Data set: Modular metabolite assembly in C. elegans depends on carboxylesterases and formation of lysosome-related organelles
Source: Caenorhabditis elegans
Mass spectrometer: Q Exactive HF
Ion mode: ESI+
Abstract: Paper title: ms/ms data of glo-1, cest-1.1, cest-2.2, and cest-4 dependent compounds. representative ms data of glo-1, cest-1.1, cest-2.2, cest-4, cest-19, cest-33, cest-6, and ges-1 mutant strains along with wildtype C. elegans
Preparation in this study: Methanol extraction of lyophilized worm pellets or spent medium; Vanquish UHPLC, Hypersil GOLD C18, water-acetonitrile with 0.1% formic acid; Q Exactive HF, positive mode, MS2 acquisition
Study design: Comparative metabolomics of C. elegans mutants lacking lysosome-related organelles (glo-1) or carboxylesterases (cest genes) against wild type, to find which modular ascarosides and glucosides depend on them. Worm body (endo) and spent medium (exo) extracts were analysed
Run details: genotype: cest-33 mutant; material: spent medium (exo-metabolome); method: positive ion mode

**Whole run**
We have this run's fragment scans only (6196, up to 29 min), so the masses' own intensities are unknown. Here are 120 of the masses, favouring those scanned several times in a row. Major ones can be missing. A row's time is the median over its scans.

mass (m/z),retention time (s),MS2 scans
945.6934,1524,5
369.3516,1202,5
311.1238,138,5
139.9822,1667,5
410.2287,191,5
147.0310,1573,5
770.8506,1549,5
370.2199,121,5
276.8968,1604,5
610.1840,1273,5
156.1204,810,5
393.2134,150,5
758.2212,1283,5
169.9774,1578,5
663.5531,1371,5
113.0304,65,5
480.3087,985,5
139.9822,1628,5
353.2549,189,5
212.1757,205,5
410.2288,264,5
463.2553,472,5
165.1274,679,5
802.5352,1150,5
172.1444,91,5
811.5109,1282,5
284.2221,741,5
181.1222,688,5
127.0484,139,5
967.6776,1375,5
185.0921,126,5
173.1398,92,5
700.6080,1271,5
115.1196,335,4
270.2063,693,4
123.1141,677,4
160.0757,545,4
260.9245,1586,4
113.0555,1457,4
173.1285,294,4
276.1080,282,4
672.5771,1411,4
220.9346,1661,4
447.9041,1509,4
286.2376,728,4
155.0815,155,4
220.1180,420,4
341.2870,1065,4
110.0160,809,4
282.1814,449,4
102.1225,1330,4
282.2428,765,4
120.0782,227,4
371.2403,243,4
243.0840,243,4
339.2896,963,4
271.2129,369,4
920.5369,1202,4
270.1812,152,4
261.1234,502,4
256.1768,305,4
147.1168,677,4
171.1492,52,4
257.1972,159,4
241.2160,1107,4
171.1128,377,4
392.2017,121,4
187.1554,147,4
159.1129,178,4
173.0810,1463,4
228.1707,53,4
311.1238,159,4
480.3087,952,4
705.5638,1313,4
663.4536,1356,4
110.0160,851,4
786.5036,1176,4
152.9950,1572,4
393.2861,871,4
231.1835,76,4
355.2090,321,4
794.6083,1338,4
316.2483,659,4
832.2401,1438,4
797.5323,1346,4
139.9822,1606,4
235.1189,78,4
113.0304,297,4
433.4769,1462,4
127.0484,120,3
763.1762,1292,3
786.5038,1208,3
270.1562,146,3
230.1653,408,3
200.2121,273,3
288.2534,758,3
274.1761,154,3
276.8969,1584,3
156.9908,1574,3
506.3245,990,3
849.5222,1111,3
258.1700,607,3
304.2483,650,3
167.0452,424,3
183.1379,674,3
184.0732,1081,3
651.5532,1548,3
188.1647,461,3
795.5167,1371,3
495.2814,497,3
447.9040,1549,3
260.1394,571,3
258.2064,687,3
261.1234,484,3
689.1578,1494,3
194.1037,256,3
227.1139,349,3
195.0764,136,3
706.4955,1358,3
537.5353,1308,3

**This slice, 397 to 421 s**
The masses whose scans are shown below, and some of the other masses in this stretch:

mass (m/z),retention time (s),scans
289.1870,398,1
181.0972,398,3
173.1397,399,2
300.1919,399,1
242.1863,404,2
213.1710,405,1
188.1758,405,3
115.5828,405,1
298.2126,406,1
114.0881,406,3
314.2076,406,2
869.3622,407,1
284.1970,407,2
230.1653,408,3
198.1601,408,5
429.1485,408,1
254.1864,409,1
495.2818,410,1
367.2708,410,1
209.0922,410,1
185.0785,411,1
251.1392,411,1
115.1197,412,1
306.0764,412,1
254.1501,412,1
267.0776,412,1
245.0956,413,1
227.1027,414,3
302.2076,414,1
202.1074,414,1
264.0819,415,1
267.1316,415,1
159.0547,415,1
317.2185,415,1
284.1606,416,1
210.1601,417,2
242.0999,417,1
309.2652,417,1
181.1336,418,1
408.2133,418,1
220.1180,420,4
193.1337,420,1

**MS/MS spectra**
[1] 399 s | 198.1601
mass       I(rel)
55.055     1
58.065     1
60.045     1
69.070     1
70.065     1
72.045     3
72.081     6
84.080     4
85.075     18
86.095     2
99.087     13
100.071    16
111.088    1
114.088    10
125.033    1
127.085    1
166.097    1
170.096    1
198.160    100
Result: Ion formula probably C10H20N3O+. The call may need more than this one scan.

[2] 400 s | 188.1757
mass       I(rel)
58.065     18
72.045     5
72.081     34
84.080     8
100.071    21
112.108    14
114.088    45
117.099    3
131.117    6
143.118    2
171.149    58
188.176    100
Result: [M+H]+ of C9H21N3O: N8-Acetylspermidine, CC(=O)NCCCCNCCCN.
Peak assignments: 188.176: C9H22N3O+ (precursor); 171.149: C9H19N2O+ (loss of NH3); 131.117: C6H15N2O+ (*NCCCCNC(C)=O); 84.080: C5H10N+; 72.081: C4H10N+; 72.045: C3H6NO+; 58.065: C3H8N+
Ranked candidates for C9H21N3O [M+H]+: N8-Acetylspermidine, CC(=O)NCCCCNCCCN 0.96; not listed 0.04

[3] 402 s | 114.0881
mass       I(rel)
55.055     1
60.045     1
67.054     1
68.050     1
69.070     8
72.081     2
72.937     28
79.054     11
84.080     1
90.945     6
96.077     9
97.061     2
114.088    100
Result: Neutral losses: H2O to 96.077.

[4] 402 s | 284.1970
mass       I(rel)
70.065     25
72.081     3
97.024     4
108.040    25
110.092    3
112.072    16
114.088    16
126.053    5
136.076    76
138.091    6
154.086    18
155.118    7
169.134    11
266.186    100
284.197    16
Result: Neutral losses: H2O to 266.186. By mass alone: 70.065 C4H8N+. Often a marker: 70.065 (proline immonium); isomers are possible.

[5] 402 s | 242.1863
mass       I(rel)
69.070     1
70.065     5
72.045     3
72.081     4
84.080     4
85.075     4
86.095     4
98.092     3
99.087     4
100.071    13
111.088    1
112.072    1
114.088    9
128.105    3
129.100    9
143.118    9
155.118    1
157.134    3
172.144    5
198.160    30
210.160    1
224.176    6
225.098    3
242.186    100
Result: Ion formula probably C12H24N3O2+. The call may need more than this one scan.
Peak assignments: 242.186: C12H24N3O2+ (precursor); 224.176: C12H22N3O+ (loss of H2O); 198.160: C10H20N3O+ (loss of C2H4O); 172.144: C8H18N3O+ (loss of C4H6O); 157.134: C8H17N2O+ (loss of C4H7NO); 143.118: C7H15N2O+ (loss of C5H9NO); 86.095: C5H12N+; 85.075: C4H9N2+; 84.080: C5H10N+; 72.081: C4H10N+; 72.045: C3H6NO+; 70.065: C4H8N+; 69.070: C5H9+

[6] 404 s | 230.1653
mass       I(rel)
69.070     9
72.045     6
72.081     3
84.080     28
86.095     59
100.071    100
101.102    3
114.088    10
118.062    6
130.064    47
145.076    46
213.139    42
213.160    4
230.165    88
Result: Ion formula probably C14H20N3+. The call may need more than this one scan.
Peak assignments: 230.165: C14H20N3+ (precursor); 213.139: C14H17N2+ (loss of NH3); 145.076: C9H9N2+ (loss of C5H11N); 130.064: C9H8N+; 86.095: C5H12N+; 84.080: C5H10N+; 69.070: C5H9+

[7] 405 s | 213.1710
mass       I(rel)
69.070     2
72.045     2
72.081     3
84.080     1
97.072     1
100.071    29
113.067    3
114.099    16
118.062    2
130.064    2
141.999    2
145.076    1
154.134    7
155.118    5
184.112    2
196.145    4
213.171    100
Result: Neutral losses: NH3 to 196.145. By mass alone: 72.081 C4H10N+, 72.045 C3H6NO+.

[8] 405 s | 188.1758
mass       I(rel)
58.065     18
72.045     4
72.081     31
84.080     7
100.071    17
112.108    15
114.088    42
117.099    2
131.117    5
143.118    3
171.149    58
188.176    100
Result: [M+H]+ of C9H21N3O: N8-Acetylspermidine, CC(=O)NCCCCNCCCN.
Peak assignments: 188.176: C9H22N3O+ (precursor); 171.149: C9H19N2O+ (loss of NH3); 143.118: C7H15N2O+ (loss of C2H7N); 131.117: C6H15N2O+ (*NCCCCNC(C)=O); 84.080: C5H10N+; 72.081: C4H10N+; 72.045: C3H6NO+; 58.065: C3H8N+
Ranked candidates for C9H21N3O [M+H]+: N8-Acetylspermidine, CC(=O)NCCCCNCCCN 0.96; not listed 0.04

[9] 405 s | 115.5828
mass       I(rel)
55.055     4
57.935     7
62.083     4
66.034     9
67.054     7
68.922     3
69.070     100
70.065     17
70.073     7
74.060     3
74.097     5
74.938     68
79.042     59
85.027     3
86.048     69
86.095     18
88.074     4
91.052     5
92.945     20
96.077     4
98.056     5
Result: No confident match or formula.

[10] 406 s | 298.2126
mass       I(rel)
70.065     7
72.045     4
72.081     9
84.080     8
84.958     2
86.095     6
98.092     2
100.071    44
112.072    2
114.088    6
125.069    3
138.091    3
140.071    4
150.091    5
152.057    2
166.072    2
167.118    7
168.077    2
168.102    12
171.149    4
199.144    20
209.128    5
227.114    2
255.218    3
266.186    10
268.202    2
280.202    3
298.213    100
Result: Ion formula probably C15H28N3O3+.
Peak assignments: 298.213: C15H28N3O3+ (precursor); 268.202: C14H26N3O2+ (loss of CH2O); 266.186: C14H24N3O2+ (loss of CH4O); 209.128: C11H17N2O2+ (loss of C4H11NO); 199.144: C10H19N2O2+ (loss of C5H9NO); 171.149: C9H19N2O+; 168.102: C9H14NO2+; 168.077: C7H10N3O2+; 167.118: C9H15N2O+; 150.091: C9H12NO+; 140.071: C7H10NO2+; 138.091: C8H12NO+; 86.095: C5H12N+; 84.080: C5H10N+; 72.081: C4H10N+; 72.045: C3H6NO+; 70.065: C4H8N+

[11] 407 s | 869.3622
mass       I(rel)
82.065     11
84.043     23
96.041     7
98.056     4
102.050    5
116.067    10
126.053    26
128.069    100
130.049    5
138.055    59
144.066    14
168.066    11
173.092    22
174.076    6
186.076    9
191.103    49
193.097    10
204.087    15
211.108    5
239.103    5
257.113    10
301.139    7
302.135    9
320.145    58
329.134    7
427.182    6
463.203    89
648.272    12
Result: C34H57N6O20+; most likely C34H56N6O20 as [M+H]+. No structure assigned.
Peak assignments: 329.134: C15H17N6O3+; 301.139: C14H17N6O2+; 211.108: C10H15N2O3+; 193.097: C10H13N2O2+; 173.092: C7H13N2O3+; 168.066: C8H10NO3+; 144.066: C6H10NO3+; 138.055: C7H8NO2+; 130.049: C5H8NO3+; 126.053: C4H6N4O+•; 84.043: C4H6NO+; 82.065: C5H8N+
Ranked candidates for C34H56N6O20 [M+H]+: (NAG)(NAM)-Aem, CC(=O)NC1C(OC2C(CO)OC(O)C(NC(C)=O)C2OC(C)C(=O)NC(C)C(=O)NC(CCC(=O)NC(CCCC(N)C(=O)O)C(=O)O)C(=O)O)OC(CO)C(O)C1O 0.10; CC(=O)NC1C(OC2C(CO)OC(O)C(NC(C)=O)C2OC(C)C(=O)NC(C)C(=O)NC(CCC(=O)O)C(=O)NC(CCCC(N)C(=O)O)C(=O)O)OC(CO)C(O)C1O 0.03; not listed 0.87

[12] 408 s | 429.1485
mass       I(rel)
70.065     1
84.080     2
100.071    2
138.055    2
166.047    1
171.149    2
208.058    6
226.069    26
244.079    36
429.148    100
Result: The ion is C16H26N2NaO10+. Class: Organooxygen compounds.
Peak assignments: 429.148: C16H26N2NaO10+ (precursor); 244.079: C8H15NNaO6+; 226.069: C8H13NNaO5+; 208.058: C8H11NNaO4+; 171.149: C9H19N2O+; 138.055: C7H8NO2+; 84.080: C5H10N+

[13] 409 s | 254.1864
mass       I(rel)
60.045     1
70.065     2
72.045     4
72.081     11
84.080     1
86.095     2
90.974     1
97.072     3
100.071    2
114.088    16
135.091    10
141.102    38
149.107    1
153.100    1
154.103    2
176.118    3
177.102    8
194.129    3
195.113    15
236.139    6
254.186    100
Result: The ion is C13H24N3O2+. Another ion of the same compound would help confirm this.
Peak assignments: 254.186: C13H24N3O2+ (precursor); 195.113: C10H15N2O2+ (loss of C3H9N); 194.129: C10H16N3O+ (loss of C3H8O); 177.102: C10H13N2O+; 176.118: C10H14N3+; 141.102: C7H13N2O+; 135.091: C8H11N2+; 86.095: C5H12N+; 72.081: C4H10N+; 72.045: C3H6NO+; 70.065: C4H8N+

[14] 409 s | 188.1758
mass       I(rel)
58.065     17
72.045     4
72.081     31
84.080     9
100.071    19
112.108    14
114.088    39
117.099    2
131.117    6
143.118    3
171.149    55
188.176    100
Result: [M+H]+ of C9H21N3O: N8-Acetylspermidine, CC(=O)NCCCCNCCCN.
Peak assignments: 188.176: C9H22N3O+ (precursor); 171.149: C9H19N2O+ (loss of NH3); 143.118: C7H15N2O+ (loss of C2H7N); 131.117: C6H15N2O+ (*NCCCCNC(C)=O); 84.080: C5H10N+; 72.081: C4H10N+; 72.045: C3H6NO+; 58.065: C3H8N+
Ranked candidates for C9H21N3O [M+H]+: N8-Acetylspermidine, CC(=O)NCCCCNCCCN 0.96; not listed 0.04

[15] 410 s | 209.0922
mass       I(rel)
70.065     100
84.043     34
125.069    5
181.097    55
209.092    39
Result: The ion is C10H13N2O3+.
Peak assignments: 209.092: C10H13N2O3+ (precursor); 181.097: C9H13N2O2+ (loss of CO); 84.043: C4H6NO+; 70.065: C4H8N+
Ranked candidates: 1,7-diazatricyclo[7.3.0.03,7]dodecane-2,6,8-trione, O=C1C2CCC(=O)N2C(=O)C2CCCN12 as [M+H]+ 0.21; Cyclo(Pro-Glu), O=C(O)CCC1NC(=O)C2CCCN2C1=O as [M+H-H2O]+ 0.10; PyroGlu-Pro, O=C1CCC(C(=O)N2CCCC2C(=O)O)N1 as [M+H-H2O]+ 0.06; not listed 0.63

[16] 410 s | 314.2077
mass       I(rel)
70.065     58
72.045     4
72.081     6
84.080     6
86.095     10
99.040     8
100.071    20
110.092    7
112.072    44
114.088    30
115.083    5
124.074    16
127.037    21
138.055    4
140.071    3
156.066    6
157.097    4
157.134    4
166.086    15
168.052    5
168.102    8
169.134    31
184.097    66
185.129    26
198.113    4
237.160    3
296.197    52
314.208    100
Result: The ion is C15H28N3O4+.
Peak assignments: 314.208: C15H28N3O4+ (precursor); 198.113: C10H16NO3+; 185.129: C9H17N2O2+; 184.097: C9H14NO3+; 169.134: C9H17N2O+; 168.102: C9H14NO2+; 166.086: C9H12NO2+; 157.134: C8H17N2O+; 157.097: C7H13N2O2+; 156.066: C7H10NO3+; 140.071: C7H10NO2+; 138.055: C7H8NO2+; 127.037: C4H5N3O2+•; 86.095: C5H12N+; 84.080: C5H10N+; 72.081: C4H10N+; 72.045: C3H6NO+; 70.065: C4H8N+

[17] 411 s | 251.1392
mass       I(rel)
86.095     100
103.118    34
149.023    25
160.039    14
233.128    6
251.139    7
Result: The ion is C13H19N2O3+. Another ion of the same compound would help confirm this.
Peak assignments: 251.139: C13H19N2O3+ (precursor); 233.128: C13H17N2O2+ (loss of H2O); 149.023: C8H5O3+; 86.095: C5H12N+

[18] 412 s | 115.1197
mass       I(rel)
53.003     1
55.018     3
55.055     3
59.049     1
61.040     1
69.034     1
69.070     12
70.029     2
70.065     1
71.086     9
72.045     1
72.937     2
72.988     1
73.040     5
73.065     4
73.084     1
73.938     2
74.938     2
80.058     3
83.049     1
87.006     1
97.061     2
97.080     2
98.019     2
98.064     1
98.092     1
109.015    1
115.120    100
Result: No confident match or formula.

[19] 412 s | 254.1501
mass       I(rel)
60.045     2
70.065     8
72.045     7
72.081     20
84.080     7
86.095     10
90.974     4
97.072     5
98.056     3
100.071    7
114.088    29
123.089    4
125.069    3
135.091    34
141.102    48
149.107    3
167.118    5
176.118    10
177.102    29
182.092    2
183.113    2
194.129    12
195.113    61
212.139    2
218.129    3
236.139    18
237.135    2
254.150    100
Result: C12H20N3O3+; most likely C12H19N3O3 as [M+H]+. No structure assigned.
Peak assignments: 254.150: C12H20N3O3+ (precursor); 236.139: C12H18N3O2+ (loss of H2O); 218.129: C12H16N3O+ (loss of 2 H2O); 195.113: C10H15N2O2+ (loss of C2H5NO); 194.129: C10H16N3O+ (loss of C2H4O2); 177.102: C10H13N2O+ (loss of C2H7NO2); 176.118: C10H14N3+ (loss of C2H6O3); 167.118: C9H15N2O+ (loss of C3H5NO2); 149.107: C9H13N2+; 141.102: C7H13N2O+; 135.091: C8H11N2+; 86.095: C5H12N+; 84.080: C5H10N+; 72.081: C4H10N+; 72.045: C3H6NO+; 70.065: C4H8N+; 60.045: C2H6NO+

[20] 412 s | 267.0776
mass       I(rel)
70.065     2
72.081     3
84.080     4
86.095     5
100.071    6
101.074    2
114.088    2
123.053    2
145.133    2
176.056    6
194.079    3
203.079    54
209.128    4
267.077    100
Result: C10H16N2NaO3S+; most likely C10H16N2O3S as [M+Na]+. No structure assigned. Another ion of the same compound would help confirm this.
Peak assignments: 267.077: C10H16N2NaO3S+ (precursor); 203.079: C9H12N2NaO2+ (loss of CH4OS); 194.079: C8H13NNaO3+ (loss of C2H3NS); 176.056: C7H9N2NaO2+•; 86.095: C5H12N+; 84.080: C5H10N+; 72.081: C4H10N+; 70.065: C4H8N+

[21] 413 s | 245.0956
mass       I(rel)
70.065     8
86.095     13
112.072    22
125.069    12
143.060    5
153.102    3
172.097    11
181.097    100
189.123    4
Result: Appears at about the same time as scan 20, and together they fit one molecule, C10H16N2O3S, as [M+Na]+ there and [M+H]+ here. That would make the ion C10H17N2O3S+.
Peak assignments: 181.097: C9H13N2O2+ (loss of CH4OS); 172.097: C8H14NO3+ (loss of C2H3NS); 143.060: C9H7N2+; 86.095: C5H12N+; 70.065: C4H8N+
Ranked candidates for C10H16N2O3S [M+H]+: Cyclo(L-Pro-OMet), C[S+]([O-])CCC1NC(=O)C2CCCN2C1=O 0.50; not listed 0.50

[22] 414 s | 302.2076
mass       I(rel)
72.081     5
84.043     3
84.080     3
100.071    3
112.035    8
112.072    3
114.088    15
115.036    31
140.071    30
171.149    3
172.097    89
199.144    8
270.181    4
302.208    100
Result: C14H28N3O4+; most likely C14H27N3O4 as [M+H]+. No structure assigned.
Peak assignments: 302.208: C14H28N3O4+ (precursor); 199.144: C10H19N2O2+; 172.097: C8H14NO3+; 140.071: C7H10NO2+; 72.081: C4H10N+
Ranked candidates for C14H27N3O4 [M+H]+: COC(=O)CCC(=O)NCCCNCCCCNC(C)=O (in silico) 0.15; not listed 0.85

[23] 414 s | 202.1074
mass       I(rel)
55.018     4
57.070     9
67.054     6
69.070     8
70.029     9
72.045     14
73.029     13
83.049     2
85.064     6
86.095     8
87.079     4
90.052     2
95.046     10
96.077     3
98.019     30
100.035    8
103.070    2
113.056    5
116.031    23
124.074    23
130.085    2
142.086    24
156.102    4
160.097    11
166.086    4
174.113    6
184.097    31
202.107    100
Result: The ion is C9H16NO4+. Class: Organooxygen compounds.
Peak assignments: 202.107: C9H16NO4+ (precursor); 184.097: C9H14NO3+ (loss of H2O); 174.113: C8H16NO3+ (loss of CO); 166.086: C9H12NO2+ (loss of 2 H2O); 160.097: C7H14NO3+ (loss of C2H2O); 156.102: C8H14NO2+ (loss of CH2O2); 142.086: C7H12NO2+ (loss of C2H4O2); 130.085: C6H12NO2+ (loss of C3H4O2); 86.095: C5H12N+; 85.064: C5H9O+; 83.049: C5H7O+; 73.029: C3H5O2+; 72.045: C3H6NO+; 70.029: C3H4NO+; 69.070: C5H9+; 67.054: C5H7+; 57.070: C4H9+; 55.018: C3H3O+

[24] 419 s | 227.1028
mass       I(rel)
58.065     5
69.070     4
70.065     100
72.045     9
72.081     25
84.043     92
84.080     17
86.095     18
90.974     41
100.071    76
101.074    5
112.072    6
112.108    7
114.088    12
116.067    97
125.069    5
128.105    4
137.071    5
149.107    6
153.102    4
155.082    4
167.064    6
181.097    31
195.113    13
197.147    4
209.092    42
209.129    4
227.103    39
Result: Tentatively Cyclo(Pro-Glu), O=C(O)CCC1NC(=O)C2CCCN2C1=O or a related isomer (C10H14N2O4, [M+H]+). This scan alone may not settle the call.
Peak assignments: 227.103: C10H15N2O4+ (precursor); 209.092: C10H13N2O3+ (loss of H2O); 181.097: C9H13N2O2+ (loss of CH2O2); 149.107: C9H13N2+ (loss of CH2O4); 137.071: C7H9N2O+ (loss of C3H6O3); 86.095: C5H12N+; 84.080: C5H10N+; 84.043: C4H6NO+; 72.081: C4H10N+; 72.045: C3H6NO+; 70.065: C4H8N+; 58.065: C3H8N+

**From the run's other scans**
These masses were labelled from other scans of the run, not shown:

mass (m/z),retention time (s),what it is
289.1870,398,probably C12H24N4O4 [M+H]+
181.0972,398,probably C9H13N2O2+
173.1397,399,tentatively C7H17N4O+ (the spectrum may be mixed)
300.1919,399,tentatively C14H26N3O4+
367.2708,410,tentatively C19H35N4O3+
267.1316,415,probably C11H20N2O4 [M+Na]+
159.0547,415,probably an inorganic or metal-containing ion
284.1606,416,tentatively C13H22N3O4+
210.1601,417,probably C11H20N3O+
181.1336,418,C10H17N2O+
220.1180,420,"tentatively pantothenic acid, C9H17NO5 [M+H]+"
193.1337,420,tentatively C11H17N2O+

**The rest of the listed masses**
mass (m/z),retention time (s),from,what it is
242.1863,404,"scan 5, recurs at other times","tentatively C12H24N3O2+ (perhaps background, or a peak's tail)"
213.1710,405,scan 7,no label
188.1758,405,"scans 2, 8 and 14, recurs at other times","N8-Acetylspermidine, C9H21N3O [M+H]+ (perhaps background, or a peak's tail)"
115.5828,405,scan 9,no label
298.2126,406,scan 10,tentatively C15H28N3O3+
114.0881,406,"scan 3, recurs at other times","no label (perhaps background, or a peak's tail)"
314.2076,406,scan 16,C15H28N3O4+
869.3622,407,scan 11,probably C34H56N6O20 [M+H]+
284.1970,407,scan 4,no label
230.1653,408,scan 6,tentatively C14H20N3+
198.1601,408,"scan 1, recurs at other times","tentatively C10H20N3O+ (perhaps background, or a peak's tail)"
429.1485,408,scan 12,C16H26N2NaO10+
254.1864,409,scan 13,probably C13H24N3O2+
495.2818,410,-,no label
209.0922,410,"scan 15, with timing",probably [M+H-H2O]+ of the molecule that gives 227.1027 (tentatively Cyclo(Pro-Glu) or an isomer)
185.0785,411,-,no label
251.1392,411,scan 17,probably C13H19N2O3+
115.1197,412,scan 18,no label
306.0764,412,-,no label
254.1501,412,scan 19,probably C12H19N3O3 [M+H]+
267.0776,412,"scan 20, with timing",probably [M+Na]+ of the molecule that gives 245.0956 (C10H16N2O3S)
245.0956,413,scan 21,probably C10H16N2O3S [M+H]+
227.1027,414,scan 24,"tentatively Cyclo(Pro-Glu) or an isomer, C10H14N2O4 [M+H]+"
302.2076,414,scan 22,probably C14H27N3O4 [M+H]+
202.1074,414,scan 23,C9H16NO4+
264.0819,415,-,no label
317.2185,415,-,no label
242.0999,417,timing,probably [M+Na]+ of the molecule that gives 220.1180 (tentatively pantothenic acid)
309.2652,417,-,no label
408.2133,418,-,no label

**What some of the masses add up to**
- At 413 s, 2 masses probably come from one molecule, C10H16N2O3S: 245.0956 [M+H]+ and 267.0776 [M+Na]+.
- At 414 s, 2 masses probably come from one molecule, tentatively Cyclo(Pro-Glu) or an isomer (C10H14N2O4): 227.1027 [M+H]+ and 209.0922 [M+H-H2O]+.
- At 420 s, 2 masses probably come from one molecule, tentatively pantothenic acid (C9H17NO5): 220.1180 [M+H]+ and 242.0999 [M+Na]+.